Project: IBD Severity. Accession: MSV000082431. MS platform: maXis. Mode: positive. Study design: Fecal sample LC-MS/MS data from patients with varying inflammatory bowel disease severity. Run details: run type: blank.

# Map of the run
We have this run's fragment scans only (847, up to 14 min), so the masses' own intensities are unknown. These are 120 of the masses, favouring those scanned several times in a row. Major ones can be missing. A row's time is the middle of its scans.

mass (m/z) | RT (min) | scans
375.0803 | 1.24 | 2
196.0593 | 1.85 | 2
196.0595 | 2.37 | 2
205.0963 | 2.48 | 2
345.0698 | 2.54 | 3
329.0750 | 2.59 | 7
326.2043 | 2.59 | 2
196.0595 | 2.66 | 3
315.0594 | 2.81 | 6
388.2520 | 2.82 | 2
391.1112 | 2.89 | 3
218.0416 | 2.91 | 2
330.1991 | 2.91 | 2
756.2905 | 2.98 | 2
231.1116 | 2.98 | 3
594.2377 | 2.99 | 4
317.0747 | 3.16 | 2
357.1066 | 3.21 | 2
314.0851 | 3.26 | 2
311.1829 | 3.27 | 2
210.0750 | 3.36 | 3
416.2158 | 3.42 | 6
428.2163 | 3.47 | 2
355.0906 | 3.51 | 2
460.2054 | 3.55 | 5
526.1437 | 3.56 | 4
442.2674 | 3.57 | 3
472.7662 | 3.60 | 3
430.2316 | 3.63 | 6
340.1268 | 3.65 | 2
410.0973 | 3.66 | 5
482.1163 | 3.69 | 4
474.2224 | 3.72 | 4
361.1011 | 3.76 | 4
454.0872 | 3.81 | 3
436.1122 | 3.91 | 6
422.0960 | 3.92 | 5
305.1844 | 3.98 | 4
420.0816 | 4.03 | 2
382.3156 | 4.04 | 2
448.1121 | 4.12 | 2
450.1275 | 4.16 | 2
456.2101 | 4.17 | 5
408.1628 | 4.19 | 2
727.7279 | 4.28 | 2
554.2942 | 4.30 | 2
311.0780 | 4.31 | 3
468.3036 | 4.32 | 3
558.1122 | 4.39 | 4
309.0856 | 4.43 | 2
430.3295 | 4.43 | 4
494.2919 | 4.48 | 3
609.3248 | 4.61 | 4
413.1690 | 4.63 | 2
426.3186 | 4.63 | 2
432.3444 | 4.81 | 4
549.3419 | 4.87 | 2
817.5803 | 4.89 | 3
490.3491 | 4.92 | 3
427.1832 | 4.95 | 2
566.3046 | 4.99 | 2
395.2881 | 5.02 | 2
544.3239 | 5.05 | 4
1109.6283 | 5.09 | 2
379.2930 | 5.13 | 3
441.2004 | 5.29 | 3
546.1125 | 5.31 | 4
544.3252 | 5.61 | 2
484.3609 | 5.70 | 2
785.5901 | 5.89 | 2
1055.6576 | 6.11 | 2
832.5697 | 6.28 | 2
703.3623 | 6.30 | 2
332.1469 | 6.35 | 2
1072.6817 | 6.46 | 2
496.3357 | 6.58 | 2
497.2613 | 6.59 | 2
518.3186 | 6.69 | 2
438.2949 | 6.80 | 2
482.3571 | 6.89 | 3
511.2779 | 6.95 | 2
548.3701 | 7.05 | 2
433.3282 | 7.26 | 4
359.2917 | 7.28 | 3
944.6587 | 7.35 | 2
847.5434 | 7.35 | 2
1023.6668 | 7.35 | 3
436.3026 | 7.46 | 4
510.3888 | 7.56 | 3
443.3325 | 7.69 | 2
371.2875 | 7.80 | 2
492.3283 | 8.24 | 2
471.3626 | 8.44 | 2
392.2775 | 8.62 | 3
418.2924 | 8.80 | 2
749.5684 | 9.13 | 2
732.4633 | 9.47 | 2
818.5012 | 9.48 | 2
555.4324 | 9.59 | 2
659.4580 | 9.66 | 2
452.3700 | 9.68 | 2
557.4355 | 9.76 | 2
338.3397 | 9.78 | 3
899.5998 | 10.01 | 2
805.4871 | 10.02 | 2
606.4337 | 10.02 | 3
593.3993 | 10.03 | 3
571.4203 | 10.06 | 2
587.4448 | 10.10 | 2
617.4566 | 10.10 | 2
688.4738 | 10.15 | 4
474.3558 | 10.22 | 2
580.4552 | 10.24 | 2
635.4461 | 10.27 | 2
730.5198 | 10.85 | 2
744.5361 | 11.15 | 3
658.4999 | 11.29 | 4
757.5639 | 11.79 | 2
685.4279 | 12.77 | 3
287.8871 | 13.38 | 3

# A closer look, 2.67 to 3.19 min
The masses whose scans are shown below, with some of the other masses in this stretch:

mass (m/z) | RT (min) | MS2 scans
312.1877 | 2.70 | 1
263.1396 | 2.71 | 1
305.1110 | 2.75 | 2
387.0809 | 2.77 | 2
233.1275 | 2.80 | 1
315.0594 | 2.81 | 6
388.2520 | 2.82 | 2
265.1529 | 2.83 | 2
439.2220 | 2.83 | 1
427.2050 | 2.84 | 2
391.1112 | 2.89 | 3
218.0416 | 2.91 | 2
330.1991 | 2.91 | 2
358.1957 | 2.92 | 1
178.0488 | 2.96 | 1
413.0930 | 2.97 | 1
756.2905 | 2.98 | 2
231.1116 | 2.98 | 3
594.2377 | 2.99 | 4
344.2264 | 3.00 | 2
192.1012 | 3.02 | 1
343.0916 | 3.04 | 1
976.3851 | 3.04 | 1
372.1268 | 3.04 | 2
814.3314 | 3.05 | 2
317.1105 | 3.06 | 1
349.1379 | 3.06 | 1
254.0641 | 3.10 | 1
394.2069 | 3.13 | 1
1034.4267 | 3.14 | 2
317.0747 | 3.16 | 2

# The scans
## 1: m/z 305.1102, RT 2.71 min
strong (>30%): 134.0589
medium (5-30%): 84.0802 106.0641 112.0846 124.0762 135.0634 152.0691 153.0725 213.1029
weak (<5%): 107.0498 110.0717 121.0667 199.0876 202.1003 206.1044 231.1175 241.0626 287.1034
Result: Ion C15H17N2O5+, likely [M+H]+ of C15H16N2O5; structure open. Confidence 0.88. Class: Pyridines and derivatives.

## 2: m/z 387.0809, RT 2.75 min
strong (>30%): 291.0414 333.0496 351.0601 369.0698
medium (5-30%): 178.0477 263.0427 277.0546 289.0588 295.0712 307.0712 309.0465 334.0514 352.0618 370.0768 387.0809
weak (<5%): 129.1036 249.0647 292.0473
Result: Mass differences fit H2O to 369.0698, 2 H2O to 351.0601, 3 H2O to 333.0496. Ion C18H15N2O8+, likely [M+H]+ of C18H14N2O8; structure open. Confidence 0.79.

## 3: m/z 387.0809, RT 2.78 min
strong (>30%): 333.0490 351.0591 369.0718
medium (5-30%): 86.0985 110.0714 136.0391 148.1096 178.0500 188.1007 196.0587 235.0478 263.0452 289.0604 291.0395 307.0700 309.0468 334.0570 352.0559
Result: Mass differences fit H2O to 369.0718, 2 H2O to 351.0591, 3 H2O to 333.0490. Ion C18H15N2O8+, likely [M+H]+ of C18H14N2O8; structure open. Confidence 0.75.

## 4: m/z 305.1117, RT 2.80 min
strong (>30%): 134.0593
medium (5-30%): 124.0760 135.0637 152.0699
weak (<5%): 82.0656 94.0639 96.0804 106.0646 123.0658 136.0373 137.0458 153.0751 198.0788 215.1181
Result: Ion C15H17N2O5+, likely [M+H]+ of C15H16N2O5; structure open. Confidence 0.96. Class: Pyridines and derivatives.

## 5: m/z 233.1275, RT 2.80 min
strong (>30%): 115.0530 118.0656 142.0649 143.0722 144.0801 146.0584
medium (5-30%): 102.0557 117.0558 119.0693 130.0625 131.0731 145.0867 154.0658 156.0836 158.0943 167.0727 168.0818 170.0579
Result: Ion C13H17N2O2+, likely [M+H]+ of C13H16N2O2; structure open. Confidence 0.96.
Possible structures for C13H16N2O2 [M+H]+ (probability):
15% 2-(dimethylamino)-3-(1H-indol-3-yl)propanoic acid, CN(C)C(Cc1c[nH]c2ccccc12)C(=O)O
85% something else

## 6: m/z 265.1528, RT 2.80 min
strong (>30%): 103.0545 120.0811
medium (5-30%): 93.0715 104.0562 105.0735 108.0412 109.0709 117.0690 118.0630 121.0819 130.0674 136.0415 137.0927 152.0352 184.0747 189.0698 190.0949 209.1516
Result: Ion C14H21N2O3+, likely [M+H]+ of C14H20N2O3; structure open. Confidence 0.87. Class: Carboxylic acids and derivatives.

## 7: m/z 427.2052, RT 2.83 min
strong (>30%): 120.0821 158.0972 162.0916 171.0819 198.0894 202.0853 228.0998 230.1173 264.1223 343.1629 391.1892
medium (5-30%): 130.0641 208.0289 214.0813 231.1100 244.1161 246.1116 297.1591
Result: No annotation.

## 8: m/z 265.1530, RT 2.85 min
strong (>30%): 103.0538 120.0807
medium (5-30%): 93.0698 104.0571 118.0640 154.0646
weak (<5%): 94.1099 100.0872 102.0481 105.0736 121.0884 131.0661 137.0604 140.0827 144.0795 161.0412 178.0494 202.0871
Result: [M+H]+ of C14H20N2O3; a weak lead is Phenylalanylvaline, CC(C)C(NC(=O)C(N)Cc1ccccc1)C(=O)O or something close to it. Confidence 0.62. Class: Carboxylic acids and derivatives.

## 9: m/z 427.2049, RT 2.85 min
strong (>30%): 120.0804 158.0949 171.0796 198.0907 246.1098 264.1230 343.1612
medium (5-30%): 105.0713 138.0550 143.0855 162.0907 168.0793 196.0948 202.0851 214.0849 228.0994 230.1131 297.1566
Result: Low-mass fragments fit 143.0855 C11H11+, 138.0550 C7H8NO2+, 120.0804 C8H10N+. Often a marker: 120.0804 (phenylalanine immonium); isomers are possible. Tentative formulas, best first: C20H31N2O8+, score 0.28.

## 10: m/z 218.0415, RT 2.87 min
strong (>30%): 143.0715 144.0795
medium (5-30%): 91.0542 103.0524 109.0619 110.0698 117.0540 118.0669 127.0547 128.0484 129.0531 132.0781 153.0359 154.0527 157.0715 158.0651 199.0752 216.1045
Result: The ion is C9H9NNaO4+. This ion alone may not settle the call. Some main peaks are unassigned, so the spectrum may be mixed.

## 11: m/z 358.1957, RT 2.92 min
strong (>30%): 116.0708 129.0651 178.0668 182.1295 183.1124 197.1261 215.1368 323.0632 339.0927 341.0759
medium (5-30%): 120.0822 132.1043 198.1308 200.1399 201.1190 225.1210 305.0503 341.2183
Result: Tentative composition C16H28N3O6+. Confidence 0.55.
Possible structures for C16H27N3O6 [M+H]+ (probability):
10% Glu-Ile-Pro, CCC(C)C(NC(=O)C(N)CCC(=O)O)C(=O)N1CCCC1C(=O)O
7% Glu-Leu-Pro, CC(C)CC(NC(=O)C(N)CCC(=O)O)C(=O)N1CCCC1C(=O)O
83% something else

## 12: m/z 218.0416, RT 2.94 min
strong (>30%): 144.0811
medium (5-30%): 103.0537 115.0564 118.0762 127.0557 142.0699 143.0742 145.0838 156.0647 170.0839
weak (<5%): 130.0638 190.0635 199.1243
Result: The ion is C9H9NNaO4+. This ion alone may not settle the call. Some main peaks are unassigned, so the spectrum may be mixed.

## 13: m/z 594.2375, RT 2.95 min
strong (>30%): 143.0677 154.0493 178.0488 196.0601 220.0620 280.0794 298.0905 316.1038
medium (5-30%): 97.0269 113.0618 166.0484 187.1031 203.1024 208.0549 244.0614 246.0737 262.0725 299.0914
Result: Ion C25H40NO15+, likely [M+H]+ of C25H39NO15; structure open. Confidence 0.79.

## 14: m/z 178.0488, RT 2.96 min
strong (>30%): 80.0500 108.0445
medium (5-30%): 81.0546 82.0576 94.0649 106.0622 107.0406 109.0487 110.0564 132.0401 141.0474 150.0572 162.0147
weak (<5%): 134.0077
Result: Ion C9H8NO3+, likely [M+H]+ of C9H7NO3; structure open. This scan alone may not settle the call. Confidence 0.91.
Possible structures (probability):
10% N-Acetyl Mesalazine, CC(=O)Nc1ccc(O)c(C(=O)O)c1 as [M+H-H2O]+
4% 4-(furan-2-ylmethylidene)-2-methyl-1,3-oxazol-5-one, CC1=NC(=Cc2ccco2)C(=O)O1 as [M+H]+
4% 4-(furan-3-ylmethylidene)-2-methyl-1,3-oxazol-5-one, CC1=NC(=Cc2ccoc2)C(=O)O1 as [M+H]+
82% something else

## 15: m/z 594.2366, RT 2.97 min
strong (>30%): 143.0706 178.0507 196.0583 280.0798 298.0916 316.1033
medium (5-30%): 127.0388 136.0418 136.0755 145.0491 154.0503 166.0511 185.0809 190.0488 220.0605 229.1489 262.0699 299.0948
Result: Ion C25H40NO15+, likely [M+H]+ of C25H39NO15; structure open. Confidence 0.80. Class: Benzene and substituted derivatives.

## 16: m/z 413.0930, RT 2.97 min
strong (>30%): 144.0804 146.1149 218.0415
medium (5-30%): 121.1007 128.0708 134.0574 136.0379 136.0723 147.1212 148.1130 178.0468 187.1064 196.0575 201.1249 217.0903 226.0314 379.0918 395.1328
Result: Low-mass fragments fit 144.0804 C10H10N+, 128.0708 C6H10NO2+, 121.1007 C9H13+.

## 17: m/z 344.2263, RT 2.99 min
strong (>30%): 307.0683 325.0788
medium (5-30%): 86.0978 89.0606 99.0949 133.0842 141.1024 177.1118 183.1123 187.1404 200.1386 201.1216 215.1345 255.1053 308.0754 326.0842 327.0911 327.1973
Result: Tentative composition C14H34NO8+. The call may need more than this one scan. Some main peaks are unassigned, so the spectrum may be mixed.

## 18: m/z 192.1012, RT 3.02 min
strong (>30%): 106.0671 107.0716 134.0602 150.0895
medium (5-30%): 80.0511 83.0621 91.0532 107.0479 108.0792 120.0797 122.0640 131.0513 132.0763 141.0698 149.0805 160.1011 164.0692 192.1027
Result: Tentative composition C11H14NO2+. The call may need more than this one scan. Confidence 0.75.

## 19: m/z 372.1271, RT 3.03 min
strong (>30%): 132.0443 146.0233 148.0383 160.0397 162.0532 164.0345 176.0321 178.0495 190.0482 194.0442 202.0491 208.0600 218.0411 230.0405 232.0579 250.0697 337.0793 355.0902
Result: Tentative formulas, best first: C16H22NO9+, score 0.67; C17H26NO4S2+, score 0.11.

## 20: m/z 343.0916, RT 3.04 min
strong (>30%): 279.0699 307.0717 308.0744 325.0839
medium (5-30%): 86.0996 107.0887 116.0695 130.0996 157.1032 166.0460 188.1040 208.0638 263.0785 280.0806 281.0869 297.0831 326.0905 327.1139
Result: Mass differences fit 2 H2O to 307.0717. Tentative composition C17H15N2O6+.

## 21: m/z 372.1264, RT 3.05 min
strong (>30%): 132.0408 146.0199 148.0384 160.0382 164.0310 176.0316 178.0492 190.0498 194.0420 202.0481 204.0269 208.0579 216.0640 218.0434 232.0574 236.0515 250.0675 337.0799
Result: Tentative composition C16H22NO9+. Confidence 0.69.

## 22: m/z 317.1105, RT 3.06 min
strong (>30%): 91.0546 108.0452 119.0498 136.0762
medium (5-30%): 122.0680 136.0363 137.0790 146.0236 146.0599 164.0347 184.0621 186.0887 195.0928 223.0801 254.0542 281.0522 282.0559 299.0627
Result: Low-mass fragments fit 136.0762 C8H10NO+, 108.0452 C6H6NO+, 91.0546 C7H7+. Often a marker: 136.0762 (tyrosine immonium), 91.0546 (benzyl or tropylium); isomers are possible.

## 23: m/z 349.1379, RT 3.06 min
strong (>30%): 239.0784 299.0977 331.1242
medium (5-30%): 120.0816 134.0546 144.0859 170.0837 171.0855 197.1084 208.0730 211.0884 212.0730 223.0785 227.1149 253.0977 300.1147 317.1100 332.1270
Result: Tentative composition C17H21N2O6+.

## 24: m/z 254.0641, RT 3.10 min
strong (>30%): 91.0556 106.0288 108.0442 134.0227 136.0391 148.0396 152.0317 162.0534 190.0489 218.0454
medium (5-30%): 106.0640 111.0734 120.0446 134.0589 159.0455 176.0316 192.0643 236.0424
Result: Mass differences fit CH2O2 + H2O to 190.0489. [M+H]+ of C11H11NO6; best candidate, uncertain: 5-(3-carboxypropanoylamino)-2-hydroxybenzoic acid, O=C(O)CCC(=O)Nc1ccc(O)c(C(=O)O)c1. Confidence 0.63. Class: Benzene and substituted derivatives.
Possible structures for C11H11NO6 [M+H]+ (probability):
63% 5-(3-carboxypropanoylamino)-2-hydroxybenzoic acid, O=C(O)CCC(=O)Nc1ccc(O)c(C(=O)O)c1
37% something else

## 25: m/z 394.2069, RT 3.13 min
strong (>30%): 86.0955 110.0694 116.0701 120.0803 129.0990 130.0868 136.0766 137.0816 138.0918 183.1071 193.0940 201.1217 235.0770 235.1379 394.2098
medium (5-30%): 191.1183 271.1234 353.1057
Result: Low-mass fragments fit 138.0918 C8H12NO+, 130.0868 C6H12NO2+, 120.0803 C8H10N+, 116.0701 C5H10NO2+, 86.0955 C5H12N+. Often a marker: 120.0803 (phenylalanine immonium), 86.0955 (leucine or isoleucine immonium); isomers are possible.

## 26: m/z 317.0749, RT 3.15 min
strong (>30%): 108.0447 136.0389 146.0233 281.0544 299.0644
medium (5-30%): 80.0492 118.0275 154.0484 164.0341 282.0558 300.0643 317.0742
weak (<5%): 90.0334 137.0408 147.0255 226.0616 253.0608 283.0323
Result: Mass differences fit H2O to 299.0644, 2 H2O to 281.0544. Low-mass fragments fit 108.0447 C6H6NO+, 80.0492 C5H6N+. Tentative formulas, best first: C15H13N2O6+, score 0.85. Top candidate: [M+H]+ of C15H12N2O6.

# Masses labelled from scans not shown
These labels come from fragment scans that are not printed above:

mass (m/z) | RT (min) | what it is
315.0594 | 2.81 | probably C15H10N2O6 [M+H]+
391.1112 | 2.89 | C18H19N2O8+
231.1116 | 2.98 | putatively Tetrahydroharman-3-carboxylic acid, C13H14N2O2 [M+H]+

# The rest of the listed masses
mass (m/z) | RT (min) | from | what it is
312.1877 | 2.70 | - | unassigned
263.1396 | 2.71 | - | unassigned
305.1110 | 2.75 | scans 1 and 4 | probably C15H16N2O5 [M+H]+
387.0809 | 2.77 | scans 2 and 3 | probably C18H14N2O8 [M+H]+
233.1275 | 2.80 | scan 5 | probably C13H16N2O2 [M+H]+
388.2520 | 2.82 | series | likely an ethoxylated polymer, in a series 44.026 Da apart in neutral mass
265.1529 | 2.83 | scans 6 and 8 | tentatively Phenylalanylvaline or an isomer, C14H20N2O3 [M+H]+
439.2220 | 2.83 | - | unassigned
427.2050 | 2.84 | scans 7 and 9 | unassigned
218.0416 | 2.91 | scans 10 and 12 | probably C9H9NNaO4+ (the spectrum may be mixed)
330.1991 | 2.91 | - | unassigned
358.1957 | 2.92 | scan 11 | tentatively C16H28N3O6+
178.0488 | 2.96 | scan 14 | probably C9H7NO3 [M+H]+
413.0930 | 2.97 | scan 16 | unassigned
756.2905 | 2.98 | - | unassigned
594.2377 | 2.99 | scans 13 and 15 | probably C25H39NO15 [M+H]+
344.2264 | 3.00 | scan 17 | tentatively C14H34NO8+ (the spectrum may be mixed), in a PEG-type series, so probably a contaminant
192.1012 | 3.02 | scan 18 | tentatively C11H14NO2+
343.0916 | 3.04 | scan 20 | tentatively C17H15N2O6+
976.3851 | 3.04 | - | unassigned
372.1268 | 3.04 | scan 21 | tentatively C16H22NO9+
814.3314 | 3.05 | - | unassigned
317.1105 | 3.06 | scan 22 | unassigned
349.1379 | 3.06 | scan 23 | tentatively C17H21N2O6+
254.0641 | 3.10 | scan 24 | tentatively 5-(3-carboxypropanoylamino)-2-hydroxybenzoic acid, C11H11NO6 [M+H]+
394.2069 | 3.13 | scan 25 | unassigned
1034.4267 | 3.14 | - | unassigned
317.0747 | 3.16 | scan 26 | unassigned